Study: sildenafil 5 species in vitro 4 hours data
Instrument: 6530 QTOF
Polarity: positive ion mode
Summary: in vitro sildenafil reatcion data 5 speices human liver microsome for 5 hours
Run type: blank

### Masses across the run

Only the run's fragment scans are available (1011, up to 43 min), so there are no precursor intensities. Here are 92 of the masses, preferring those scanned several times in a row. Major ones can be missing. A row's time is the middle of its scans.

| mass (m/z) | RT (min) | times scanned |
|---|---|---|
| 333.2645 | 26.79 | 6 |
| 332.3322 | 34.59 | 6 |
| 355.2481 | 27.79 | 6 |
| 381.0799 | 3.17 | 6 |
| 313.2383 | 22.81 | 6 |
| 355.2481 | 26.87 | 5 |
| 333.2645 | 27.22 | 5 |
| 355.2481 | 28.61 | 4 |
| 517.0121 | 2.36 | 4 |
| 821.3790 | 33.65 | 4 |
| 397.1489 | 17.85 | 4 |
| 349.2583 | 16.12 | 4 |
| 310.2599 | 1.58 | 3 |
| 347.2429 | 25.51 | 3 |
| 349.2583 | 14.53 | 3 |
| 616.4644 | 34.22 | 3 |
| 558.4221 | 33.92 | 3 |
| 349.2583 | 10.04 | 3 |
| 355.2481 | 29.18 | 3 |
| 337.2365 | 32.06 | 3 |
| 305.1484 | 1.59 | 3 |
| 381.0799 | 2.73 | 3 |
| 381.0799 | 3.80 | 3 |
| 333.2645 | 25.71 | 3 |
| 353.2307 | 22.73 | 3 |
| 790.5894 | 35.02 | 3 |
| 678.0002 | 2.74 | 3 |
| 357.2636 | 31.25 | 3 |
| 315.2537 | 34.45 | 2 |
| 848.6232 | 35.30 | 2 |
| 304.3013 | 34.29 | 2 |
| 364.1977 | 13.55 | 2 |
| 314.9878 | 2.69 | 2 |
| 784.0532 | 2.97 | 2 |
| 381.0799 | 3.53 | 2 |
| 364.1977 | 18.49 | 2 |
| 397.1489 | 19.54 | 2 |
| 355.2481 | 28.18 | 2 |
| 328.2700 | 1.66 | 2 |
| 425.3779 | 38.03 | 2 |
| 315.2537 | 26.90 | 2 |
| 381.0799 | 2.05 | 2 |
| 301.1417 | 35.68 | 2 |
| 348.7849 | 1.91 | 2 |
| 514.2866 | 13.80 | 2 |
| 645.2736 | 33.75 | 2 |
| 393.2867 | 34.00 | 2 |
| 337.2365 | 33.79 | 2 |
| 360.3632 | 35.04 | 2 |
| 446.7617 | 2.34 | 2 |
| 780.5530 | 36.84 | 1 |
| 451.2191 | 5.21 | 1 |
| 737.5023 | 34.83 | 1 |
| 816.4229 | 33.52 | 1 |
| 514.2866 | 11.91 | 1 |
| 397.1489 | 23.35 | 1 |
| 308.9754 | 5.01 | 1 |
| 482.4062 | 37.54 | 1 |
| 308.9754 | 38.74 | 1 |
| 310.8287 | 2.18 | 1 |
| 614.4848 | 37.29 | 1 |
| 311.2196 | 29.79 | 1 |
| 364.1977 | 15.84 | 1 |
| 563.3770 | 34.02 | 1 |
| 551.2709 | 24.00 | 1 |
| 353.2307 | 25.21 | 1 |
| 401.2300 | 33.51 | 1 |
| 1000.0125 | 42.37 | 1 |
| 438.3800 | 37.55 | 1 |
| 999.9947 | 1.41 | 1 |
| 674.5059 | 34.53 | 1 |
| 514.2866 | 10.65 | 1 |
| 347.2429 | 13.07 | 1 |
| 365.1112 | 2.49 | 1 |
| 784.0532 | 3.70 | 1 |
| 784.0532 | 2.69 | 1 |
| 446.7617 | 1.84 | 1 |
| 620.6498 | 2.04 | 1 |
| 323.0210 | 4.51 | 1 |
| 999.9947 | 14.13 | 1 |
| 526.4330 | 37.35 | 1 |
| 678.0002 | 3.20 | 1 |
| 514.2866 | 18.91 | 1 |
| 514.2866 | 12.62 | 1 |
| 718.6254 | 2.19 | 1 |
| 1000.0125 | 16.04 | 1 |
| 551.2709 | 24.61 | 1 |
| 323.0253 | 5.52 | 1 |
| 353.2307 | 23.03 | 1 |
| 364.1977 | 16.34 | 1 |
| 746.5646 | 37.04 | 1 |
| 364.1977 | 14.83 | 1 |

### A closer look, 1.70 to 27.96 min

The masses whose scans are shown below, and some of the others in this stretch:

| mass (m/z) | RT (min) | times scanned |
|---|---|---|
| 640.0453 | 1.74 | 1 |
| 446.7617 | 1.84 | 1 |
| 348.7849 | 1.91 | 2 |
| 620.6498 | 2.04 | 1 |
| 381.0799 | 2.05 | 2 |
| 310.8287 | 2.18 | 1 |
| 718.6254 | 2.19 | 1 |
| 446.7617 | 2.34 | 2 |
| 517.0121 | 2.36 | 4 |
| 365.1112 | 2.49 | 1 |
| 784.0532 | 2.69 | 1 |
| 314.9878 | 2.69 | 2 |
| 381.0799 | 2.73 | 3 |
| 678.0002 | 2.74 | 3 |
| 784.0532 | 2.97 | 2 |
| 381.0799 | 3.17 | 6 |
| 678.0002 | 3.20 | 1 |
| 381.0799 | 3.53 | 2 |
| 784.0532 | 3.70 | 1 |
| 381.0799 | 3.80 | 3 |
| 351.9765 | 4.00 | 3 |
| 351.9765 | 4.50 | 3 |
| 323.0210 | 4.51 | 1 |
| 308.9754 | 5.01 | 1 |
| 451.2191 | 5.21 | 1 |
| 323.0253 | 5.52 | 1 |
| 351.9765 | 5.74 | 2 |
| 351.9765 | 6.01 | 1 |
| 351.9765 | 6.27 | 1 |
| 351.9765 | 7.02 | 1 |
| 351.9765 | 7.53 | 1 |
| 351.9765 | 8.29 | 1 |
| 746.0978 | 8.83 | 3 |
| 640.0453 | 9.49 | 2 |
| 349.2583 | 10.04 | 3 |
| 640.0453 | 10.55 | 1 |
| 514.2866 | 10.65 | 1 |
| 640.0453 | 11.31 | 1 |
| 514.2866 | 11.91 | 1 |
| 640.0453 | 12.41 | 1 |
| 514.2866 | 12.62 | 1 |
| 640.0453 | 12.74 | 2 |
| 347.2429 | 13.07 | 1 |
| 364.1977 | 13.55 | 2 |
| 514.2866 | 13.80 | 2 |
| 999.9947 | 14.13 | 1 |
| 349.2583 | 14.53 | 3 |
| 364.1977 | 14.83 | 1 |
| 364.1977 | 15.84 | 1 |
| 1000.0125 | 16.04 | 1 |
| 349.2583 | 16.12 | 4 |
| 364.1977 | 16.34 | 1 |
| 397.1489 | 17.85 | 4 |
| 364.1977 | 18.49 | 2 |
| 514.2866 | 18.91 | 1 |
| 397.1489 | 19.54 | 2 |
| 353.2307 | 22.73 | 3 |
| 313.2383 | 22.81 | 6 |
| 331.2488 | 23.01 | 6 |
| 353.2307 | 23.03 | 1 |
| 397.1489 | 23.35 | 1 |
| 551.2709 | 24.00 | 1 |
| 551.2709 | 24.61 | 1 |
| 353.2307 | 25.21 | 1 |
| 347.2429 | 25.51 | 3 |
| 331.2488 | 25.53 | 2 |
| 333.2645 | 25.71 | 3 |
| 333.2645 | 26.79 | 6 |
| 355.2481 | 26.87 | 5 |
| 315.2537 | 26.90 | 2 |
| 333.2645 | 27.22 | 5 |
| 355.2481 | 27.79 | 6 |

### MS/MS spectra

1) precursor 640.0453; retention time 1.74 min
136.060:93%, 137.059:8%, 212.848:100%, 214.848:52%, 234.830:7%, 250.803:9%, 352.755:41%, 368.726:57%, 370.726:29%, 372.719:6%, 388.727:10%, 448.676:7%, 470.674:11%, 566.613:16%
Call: Ion C15H25N5O17P3+, likely [M+H]+ of C15H24N5O17P3; structure open. Much of the strong signal is not assigned to this ion.

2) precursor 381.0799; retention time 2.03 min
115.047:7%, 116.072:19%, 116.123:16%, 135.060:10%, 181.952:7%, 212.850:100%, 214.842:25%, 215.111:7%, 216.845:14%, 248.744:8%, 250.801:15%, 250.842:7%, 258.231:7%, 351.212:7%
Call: Reads as inorganic or metal-containing ion. This scan alone may not settle the call. Confidence 0.67.

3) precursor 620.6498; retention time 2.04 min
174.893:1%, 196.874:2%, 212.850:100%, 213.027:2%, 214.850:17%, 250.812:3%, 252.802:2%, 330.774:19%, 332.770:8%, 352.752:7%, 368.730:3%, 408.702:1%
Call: Reads as inorganic or metal-containing ion. Confidence 0.80.

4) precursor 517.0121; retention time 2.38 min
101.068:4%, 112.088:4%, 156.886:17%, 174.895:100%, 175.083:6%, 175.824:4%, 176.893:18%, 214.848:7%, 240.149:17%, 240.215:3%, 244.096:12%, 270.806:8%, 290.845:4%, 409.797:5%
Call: Reads as inorganic or metal-containing ion. This scan alone may not settle the call. Confidence 0.65.

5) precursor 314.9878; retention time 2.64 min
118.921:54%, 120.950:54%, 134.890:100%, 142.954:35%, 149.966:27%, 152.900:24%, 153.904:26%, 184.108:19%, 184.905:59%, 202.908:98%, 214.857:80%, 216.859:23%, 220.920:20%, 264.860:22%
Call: Reads as inorganic or metal-containing ion. Confidence 0.65.

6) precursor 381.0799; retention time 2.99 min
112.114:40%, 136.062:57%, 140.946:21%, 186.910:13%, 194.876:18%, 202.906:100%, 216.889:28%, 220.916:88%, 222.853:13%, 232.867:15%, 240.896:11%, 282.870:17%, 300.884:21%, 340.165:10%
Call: Reads as inorganic or metal-containing ion. Confidence 0.65.

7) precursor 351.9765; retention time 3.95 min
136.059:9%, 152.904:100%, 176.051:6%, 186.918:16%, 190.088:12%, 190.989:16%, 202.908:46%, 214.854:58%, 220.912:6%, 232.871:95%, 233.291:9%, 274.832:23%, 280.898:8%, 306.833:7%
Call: Reads as inorganic or metal-containing ion. Confidence 0.80.

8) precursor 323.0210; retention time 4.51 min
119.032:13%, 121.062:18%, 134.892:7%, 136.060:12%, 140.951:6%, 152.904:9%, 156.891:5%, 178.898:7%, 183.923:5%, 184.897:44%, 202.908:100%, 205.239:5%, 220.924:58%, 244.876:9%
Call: Reads as inorganic or metal-containing ion. Confidence 0.65.

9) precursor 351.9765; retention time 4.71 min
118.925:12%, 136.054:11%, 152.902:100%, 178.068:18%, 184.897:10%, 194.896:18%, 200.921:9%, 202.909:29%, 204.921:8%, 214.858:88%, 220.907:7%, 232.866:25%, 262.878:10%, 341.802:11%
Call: Reads as inorganic or metal-containing ion. Confidence 0.65.

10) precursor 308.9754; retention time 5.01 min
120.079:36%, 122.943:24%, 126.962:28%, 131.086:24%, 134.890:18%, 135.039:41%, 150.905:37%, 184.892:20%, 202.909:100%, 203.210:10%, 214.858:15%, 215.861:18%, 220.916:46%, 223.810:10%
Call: Reads as inorganic or metal-containing ion. Confidence 0.65.

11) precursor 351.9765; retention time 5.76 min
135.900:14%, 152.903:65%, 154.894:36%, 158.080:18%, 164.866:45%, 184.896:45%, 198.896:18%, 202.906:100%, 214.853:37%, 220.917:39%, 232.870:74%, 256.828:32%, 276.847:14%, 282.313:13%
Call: Reads as inorganic or metal-containing ion. Confidence 0.65.

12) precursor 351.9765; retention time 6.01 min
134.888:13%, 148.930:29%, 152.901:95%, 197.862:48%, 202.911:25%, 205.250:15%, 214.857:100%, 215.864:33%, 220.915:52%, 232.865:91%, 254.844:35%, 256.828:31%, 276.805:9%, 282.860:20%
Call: Reads as inorganic or metal-containing ion. Confidence 0.80.

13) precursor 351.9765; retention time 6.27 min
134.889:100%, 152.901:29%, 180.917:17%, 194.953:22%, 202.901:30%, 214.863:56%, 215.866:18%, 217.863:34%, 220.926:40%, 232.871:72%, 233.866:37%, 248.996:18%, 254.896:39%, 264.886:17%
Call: Reads as inorganic or metal-containing ion. Confidence 0.65.

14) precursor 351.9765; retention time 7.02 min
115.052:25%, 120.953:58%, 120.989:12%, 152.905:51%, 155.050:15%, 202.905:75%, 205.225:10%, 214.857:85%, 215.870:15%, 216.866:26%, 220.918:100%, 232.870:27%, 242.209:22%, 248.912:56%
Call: Reads as inorganic or metal-containing ion. Confidence 0.65.

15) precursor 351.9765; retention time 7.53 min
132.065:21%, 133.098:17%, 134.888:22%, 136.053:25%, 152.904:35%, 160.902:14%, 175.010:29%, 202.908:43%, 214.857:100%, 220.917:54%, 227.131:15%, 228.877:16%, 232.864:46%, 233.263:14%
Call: Reads as inorganic or metal-containing ion. This scan alone may not settle the call. Confidence 0.76.

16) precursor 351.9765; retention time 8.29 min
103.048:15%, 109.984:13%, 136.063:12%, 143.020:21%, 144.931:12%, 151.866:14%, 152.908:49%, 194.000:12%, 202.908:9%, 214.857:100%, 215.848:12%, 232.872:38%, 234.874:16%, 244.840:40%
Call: Reads as inorganic or metal-containing ion. Confidence 0.65.

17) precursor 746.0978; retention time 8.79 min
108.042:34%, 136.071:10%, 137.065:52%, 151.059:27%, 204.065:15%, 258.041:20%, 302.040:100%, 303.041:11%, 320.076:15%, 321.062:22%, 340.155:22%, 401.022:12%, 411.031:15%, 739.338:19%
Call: Best ion formula, uncertain: C21H31N7O17P3+. Confidence 0.66.
Annotated peaks: 340.155 = C14H23N5O3P+; 136.071 = C3H10N3O3+

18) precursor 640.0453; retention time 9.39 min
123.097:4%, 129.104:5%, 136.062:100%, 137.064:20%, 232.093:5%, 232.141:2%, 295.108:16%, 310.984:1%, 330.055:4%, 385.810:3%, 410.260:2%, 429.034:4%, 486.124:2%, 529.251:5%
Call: Best ion formula, uncertain: C15H25N5O17P3+. This scan alone may not settle the call. Confidence 0.81.
Annotated peaks: 232.093 = C8H14N3O5+; 136.062 = C5H6N5+
Candidates for C15H24N5O17P3 [M+H]+, with the chance of each: Nc1ncnc2c1ncn2C1OC(COP(=O)(O)OP(=O)(O)OCC(O)C(O)C(O)C=O)C(O)C1OP(=O)(O)O, p=0.13; ADP-ribose 1''-phosphate, Nc1ncnc2c1ncn2C1OC(COP(=O)(O)OP(=O)(O)OCC2OC(OP(=O)(O)O)C(O)C2O)C(O)C1O, p=0.06; Nc1ncnc2c1ncn2C1OC(COP(=O)(OCC(O)C(O)C(C=O)OP(=O)(O)O)OP(=O)(O)O)C(O)C1O, p=0.04; ADP-ribose 2'-phosphate, Nc1ncnc2c1ncn2C1OC(COP(=O)(O)OP(=O)(O)OC2OC(CO)C(O)C2O)C(O)C1OP(=O)(O)O, p=0.03; Nc1ncnc2c1ncn2C1OC(COP(=O)(OCC(O)C(O)C(O)C=O)OP(=O)(O)O)C(O)C1OP(=O)(O)O, p=0.03; something else, p=0.71

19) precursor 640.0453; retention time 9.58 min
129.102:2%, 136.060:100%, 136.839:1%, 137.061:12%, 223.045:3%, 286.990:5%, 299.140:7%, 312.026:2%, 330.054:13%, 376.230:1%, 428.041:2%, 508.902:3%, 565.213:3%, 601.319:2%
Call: Best ion formula, uncertain: C15H25N5O17P3+. This scan alone may not settle the call. Confidence 0.68.
Candidates for C15H24N5O17P3 [M+H]+, with the chance of each: Nc1ncnc2c1ncn2C1OC(COP(=O)(O)OP(=O)(O)OCC(O)C(O)C(O)C=O)C(O)C1OP(=O)(O)O, p=0.24; Nc1ncnc2c1ncn2C1OC(COP(=O)(OCC(O)C(O)C(O)C=O)OP(=O)(O)O)C(O)C1OP(=O)(O)O, p=0.03; ADP-ribose 2'-phosphate, Nc1ncnc2c1ncn2C1OC(COP(=O)(O)OP(=O)(O)OC2OC(CO)C(O)C2O)C(O)C1OP(=O)(O)O, p=0.03; ADP-ribose 1''-phosphate, Nc1ncnc2c1ncn2C1OC(COP(=O)(O)OP(=O)(O)OCC2OC(OP(=O)(O)O)C(O)C2O)C(O)C1O, p=0.03; Nc1ncnc2c1ncn2C1OC(COP(=O)(O)OP(=O)(O)OCC2OC(O)C(O)C2O)C(O)C1OP(=O)(O)O, p=0.03; something else, p=0.64

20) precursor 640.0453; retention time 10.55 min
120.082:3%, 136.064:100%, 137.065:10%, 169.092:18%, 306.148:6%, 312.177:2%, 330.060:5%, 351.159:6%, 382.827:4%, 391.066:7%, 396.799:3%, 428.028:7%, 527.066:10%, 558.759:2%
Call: Best ion formula, uncertain: C15H25N5O17P3+. This scan alone may not settle the call. Confidence 0.71.
Annotated peaks: 306.148 = C13H25NO5P+
Candidates for C15H24N5O17P3 [M+H]+, with the chance of each: Nc1ncnc2c1ncn2C1OC(COP(=O)(O)OP(=O)(O)OCC(O)C(O)C(O)C=O)C(O)C1OP(=O)(O)O, p=0.20; ADP-ribose 1''-phosphate, Nc1ncnc2c1ncn2C1OC(COP(=O)(O)OP(=O)(O)OCC2OC(OP(=O)(O)O)C(O)C2O)C(O)C1O, p=0.04; Nc1ncnc2c1ncn2C1OC(COP(=O)(O)OP(=O)(O)OCC2OC(O)C(O)C2O)C(O)C1OP(=O)(O)O, p=0.03; ADP-ribose 2'-phosphate, Nc1ncnc2c1ncn2C1OC(COP(=O)(O)OP(=O)(O)OC2OC(CO)C(O)C2O)C(O)C1OP(=O)(O)O, p=0.03; something else, p=0.70

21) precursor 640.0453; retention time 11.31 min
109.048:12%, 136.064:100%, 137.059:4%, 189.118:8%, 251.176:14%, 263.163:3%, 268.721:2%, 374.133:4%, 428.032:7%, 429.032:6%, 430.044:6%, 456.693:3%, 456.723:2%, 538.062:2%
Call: Ion C15H25N5O17P3+, likely [M+H]+ of C15H24N5O17P3; structure open. Confidence 0.77.
Annotated peaks: 251.176 = C14H23N2O2+
Candidates for C15H24N5O17P3 [M+H]+, with the chance of each: Nc1ncnc2c1ncn2C1OC(COP(=O)(O)OP(=O)(O)OCC2OC(O)C(O)C2O)C(O)C1OP(=O)(O)O, p=0.04; Nc1ncnc2c1ncn2C1OC(COP(=O)(O)OP(=O)(O)OCC(O)C(O)C(O)C=O)C(O)C1OP(=O)(O)O, p=0.03; ADP-ribose 2'-phosphate, Nc1ncnc2c1ncn2C1OC(COP(=O)(O)OP(=O)(O)OC2OC(CO)C(O)C2O)C(O)C1OP(=O)(O)O, p=0.03; something else, p=0.90

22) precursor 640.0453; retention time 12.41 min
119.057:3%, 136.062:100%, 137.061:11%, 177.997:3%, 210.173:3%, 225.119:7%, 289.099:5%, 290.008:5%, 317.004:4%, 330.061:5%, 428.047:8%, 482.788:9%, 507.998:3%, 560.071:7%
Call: Ion C15H25N5O17P3+, likely [M+H]+ of C15H24N5O17P3; structure open. Confidence 0.74.
Annotated peaks: 330.061 = C10H13N5O6P+; 137.061 = C8H9O2+; 136.062 = C5H6N5+
Candidates for C15H24N5O17P3 [M+H]+, with the chance of each: ADP-ribose 2'-phosphate, Nc1ncnc2c1ncn2C1OC(COP(=O)(O)OP(=O)(O)OC2OC(CO)C(O)C2O)C(O)C1OP(=O)(O)O, p=0.07; ADP-ribose 1''-phosphate, Nc1ncnc2c1ncn2C1OC(COP(=O)(O)OP(=O)(O)OCC2OC(OP(=O)(O)O)C(O)C2O)C(O)C1O, p=0.05; something else, p=0.88

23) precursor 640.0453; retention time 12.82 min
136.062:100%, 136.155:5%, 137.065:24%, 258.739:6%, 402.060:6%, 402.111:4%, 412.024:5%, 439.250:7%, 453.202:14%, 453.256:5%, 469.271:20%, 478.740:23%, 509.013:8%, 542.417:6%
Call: Best ion formula, uncertain: C15H25N5O17P3+. Confidence 0.68.
Candidates for C15H24N5O17P3 [M+H]+, with the chance of each: ADP-ribose 1''-phosphate, Nc1ncnc2c1ncn2C1OC(COP(=O)(O)OP(=O)(O)OCC2OC(OP(=O)(O)O)C(O)C2O)C(O)C1O, p=0.17; ADP-ribose 2'-phosphate, Nc1ncnc2c1ncn2C1OC(COP(=O)(O)OP(=O)(O)OC2OC(CO)C(O)C2O)C(O)C1OP(=O)(O)O, p=0.06; Nc1ncnc2c1ncn2C1OC(COP(=O)(O)OP(=O)(O)OCC2OC(O)C(O)C2O)C(O)C1OP(=O)(O)O, p=0.04; something else, p=0.73

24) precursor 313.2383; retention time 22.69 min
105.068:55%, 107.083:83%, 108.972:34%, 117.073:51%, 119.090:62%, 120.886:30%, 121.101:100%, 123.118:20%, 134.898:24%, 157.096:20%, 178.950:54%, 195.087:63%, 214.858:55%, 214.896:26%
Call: Best ion formula, uncertain: C18H33O4+. This scan alone may not settle the call. Much of the strong signal is not assigned to this ion.

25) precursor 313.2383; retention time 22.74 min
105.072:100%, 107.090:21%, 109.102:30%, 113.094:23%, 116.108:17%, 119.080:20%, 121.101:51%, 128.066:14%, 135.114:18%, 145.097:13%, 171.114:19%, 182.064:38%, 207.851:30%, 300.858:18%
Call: Best ion formula, uncertain: C18H33O4+. Much of the strong signal is not assigned to this ion.

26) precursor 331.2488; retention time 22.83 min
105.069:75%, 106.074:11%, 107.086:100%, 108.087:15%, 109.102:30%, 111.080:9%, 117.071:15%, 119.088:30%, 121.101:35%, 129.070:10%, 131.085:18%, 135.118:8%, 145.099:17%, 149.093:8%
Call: Best ion formula, uncertain: C18H35O5+. Another ion of the same compound would help confirm this. Confidence 0.52.
Annotated peaks: 135.118 = C10H15+; 131.085 = C10H11+; 129.070 = C10H9+; 121.101 = C9H13+; 117.071 = C9H9+; 111.080 = C7H11O+; 109.102 = C8H13+; 107.086 = C8H11+; 105.069 = C8H9+

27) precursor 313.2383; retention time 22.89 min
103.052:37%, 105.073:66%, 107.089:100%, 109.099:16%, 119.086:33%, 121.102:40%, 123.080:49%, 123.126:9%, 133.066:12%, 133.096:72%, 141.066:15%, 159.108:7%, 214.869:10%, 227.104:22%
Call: Best ion formula, uncertain: C18H33O4+. This scan alone may not settle the call. Much of the strong signal is not assigned to this ion.

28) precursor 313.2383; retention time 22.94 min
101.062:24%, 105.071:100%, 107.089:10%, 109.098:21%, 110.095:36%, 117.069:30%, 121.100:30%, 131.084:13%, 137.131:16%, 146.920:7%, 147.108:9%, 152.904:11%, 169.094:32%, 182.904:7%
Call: Best ion formula, uncertain: C18H33O4+. This scan alone may not settle the call. Much of the strong signal is not assigned to this ion.

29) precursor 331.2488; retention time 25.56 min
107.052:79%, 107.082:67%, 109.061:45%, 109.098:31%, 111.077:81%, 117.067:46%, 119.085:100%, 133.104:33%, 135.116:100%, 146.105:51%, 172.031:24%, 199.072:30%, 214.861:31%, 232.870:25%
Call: Best ion formula, uncertain: C18H35O5+. This scan alone may not settle the call. Much of the strong signal is not assigned to this ion.

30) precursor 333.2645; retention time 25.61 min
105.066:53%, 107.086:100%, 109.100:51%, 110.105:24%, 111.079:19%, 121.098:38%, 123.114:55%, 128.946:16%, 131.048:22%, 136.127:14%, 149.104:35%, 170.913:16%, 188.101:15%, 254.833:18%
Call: Best ion formula, uncertain: C18H37O5+. Much of the strong signal is not assigned to this ion.

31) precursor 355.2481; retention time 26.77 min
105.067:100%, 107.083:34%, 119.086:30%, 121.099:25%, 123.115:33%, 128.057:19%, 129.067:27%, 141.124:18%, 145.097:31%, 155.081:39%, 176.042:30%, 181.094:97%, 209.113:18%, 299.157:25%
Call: Best ion formula, uncertain: C20H35O5+. This scan alone may not settle the call. Much of the strong signal is not assigned to this ion.

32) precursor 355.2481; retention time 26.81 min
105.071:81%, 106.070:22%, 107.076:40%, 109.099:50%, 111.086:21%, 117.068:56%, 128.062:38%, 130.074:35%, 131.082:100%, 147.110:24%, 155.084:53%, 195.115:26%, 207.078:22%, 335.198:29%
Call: Best ion formula, uncertain: C20H35O5+. Much of the strong signal is not assigned to this ion.

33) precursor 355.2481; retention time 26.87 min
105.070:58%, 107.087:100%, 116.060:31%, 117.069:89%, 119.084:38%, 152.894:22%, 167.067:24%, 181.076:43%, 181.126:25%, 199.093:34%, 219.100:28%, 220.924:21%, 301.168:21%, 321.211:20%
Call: Best ion formula, uncertain: C20H35O5+. Much of the strong signal is not assigned to this ion.

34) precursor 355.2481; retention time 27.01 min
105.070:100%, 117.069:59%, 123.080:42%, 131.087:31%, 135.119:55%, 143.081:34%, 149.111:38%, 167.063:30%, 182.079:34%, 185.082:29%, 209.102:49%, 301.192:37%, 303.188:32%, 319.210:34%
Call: Best ion formula, uncertain: C20H35O5+. Much of the strong signal is not assigned to this ion.

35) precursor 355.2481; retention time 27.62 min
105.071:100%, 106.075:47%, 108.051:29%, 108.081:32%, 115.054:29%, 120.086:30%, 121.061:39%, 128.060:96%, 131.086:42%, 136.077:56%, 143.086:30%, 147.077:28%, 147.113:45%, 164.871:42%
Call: Best ion formula, uncertain: C20H35O5+. Much of the strong signal is not assigned to this ion.

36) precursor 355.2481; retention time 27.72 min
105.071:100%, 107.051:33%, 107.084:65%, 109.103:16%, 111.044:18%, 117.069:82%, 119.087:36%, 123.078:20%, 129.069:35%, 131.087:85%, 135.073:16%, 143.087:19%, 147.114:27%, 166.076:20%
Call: Ion formula C20H35O5+; adduct and structure open. Much of the strong signal is not assigned to this ion.

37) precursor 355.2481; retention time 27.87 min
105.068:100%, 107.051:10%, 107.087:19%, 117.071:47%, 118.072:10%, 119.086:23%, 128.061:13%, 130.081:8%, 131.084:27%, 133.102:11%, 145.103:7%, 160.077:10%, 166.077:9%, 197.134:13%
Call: Ion formula C20H35O5+; adduct and structure open.

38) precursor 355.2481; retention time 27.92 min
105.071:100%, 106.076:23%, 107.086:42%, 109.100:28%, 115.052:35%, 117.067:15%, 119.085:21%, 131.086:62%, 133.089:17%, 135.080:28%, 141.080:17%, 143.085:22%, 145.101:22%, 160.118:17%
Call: Ion formula C20H35O5+; adduct and structure open.

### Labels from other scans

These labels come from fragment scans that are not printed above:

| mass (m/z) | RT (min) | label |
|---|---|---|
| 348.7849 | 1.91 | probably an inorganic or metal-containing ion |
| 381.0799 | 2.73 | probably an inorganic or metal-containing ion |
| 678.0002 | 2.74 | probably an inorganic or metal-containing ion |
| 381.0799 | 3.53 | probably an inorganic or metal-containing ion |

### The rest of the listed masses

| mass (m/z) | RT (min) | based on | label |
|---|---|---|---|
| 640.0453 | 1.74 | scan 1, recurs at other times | probably C15H24N5O17P3 [M+H]+ (the spectrum may be mixed) (perhaps background, or a peak's tail) |
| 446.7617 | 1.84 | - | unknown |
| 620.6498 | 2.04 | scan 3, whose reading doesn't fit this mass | unknown |
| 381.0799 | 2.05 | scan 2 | probably an inorganic or metal-containing ion |
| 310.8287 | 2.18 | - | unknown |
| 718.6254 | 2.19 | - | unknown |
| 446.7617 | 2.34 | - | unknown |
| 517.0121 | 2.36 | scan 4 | probably an inorganic or metal-containing ion |
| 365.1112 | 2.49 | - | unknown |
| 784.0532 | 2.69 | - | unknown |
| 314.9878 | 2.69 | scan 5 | probably an inorganic or metal-containing ion |
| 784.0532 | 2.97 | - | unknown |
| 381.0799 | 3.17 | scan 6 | probably an inorganic or metal-containing ion |
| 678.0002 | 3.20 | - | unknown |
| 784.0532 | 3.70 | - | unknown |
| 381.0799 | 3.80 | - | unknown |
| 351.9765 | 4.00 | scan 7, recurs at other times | probably an inorganic or metal-containing ion (perhaps background, or a peak's tail) |
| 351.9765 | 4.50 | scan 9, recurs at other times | probably an inorganic or metal-containing ion (perhaps background, or a peak's tail) |
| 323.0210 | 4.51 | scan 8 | probably an inorganic or metal-containing ion |
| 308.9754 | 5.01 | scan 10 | probably an inorganic or metal-containing ion |
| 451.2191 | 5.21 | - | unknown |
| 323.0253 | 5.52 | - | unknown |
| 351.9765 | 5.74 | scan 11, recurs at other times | probably an inorganic or metal-containing ion (perhaps background, or a peak's tail) |
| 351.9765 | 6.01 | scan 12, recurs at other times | probably an inorganic or metal-containing ion (perhaps background, or a peak's tail) |
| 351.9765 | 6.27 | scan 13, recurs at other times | probably an inorganic or metal-containing ion (perhaps background, or a peak's tail) |
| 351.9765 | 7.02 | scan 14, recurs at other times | probably an inorganic or metal-containing ion (perhaps background, or a peak's tail) |
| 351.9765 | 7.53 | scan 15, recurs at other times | probably an inorganic or metal-containing ion (perhaps background, or a peak's tail) |
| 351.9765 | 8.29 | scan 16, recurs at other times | probably an inorganic or metal-containing ion (perhaps background, or a peak's tail) |
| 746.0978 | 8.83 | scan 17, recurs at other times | tentatively C21H31N7O17P3+ (perhaps background, or a peak's tail) |
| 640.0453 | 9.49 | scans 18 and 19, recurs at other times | tentatively C15H25N5O17P3+ (perhaps background, or a peak's tail) |
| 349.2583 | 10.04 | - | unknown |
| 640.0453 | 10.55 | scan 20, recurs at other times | tentatively C15H25N5O17P3+ (perhaps background, or a peak's tail) |
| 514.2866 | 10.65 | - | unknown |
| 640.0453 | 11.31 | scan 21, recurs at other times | probably C15H24N5O17P3 [M+H]+ (perhaps background, or a peak's tail) |
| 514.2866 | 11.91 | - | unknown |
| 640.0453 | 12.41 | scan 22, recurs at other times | probably C15H24N5O17P3 [M+H]+ (perhaps background, or a peak's tail) |
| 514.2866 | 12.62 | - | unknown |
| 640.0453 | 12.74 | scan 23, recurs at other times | tentatively C15H25N5O17P3+ (perhaps background, or a peak's tail) |
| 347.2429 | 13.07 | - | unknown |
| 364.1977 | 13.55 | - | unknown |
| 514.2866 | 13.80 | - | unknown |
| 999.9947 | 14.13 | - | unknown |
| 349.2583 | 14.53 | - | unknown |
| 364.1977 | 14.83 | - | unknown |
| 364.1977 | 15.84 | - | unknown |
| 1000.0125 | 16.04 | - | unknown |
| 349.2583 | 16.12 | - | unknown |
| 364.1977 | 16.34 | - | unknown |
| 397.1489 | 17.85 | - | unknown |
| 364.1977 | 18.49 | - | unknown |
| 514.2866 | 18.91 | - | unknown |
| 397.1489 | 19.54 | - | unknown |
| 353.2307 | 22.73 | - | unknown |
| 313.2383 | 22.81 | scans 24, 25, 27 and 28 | tentatively C18H33O4+ (the spectrum may be mixed) |
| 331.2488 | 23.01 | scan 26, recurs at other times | tentatively C18H35O5+ (perhaps background, or a peak's tail) |
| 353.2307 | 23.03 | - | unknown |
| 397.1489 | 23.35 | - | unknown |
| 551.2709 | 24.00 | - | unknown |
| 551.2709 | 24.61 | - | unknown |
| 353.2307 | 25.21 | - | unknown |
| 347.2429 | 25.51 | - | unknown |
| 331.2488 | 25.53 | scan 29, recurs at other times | tentatively C18H35O5+ (the spectrum may be mixed) (perhaps background, or a peak's tail) |
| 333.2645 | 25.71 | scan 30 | tentatively C18H37O5+ (the spectrum may be mixed) |
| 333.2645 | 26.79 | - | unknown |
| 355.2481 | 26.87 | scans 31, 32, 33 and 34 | tentatively C20H35O5+ (the spectrum may be mixed) |
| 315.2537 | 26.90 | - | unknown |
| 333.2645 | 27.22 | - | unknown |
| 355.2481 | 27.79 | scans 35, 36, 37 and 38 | tentatively C20H35O5+ (the spectrum may be mixed) |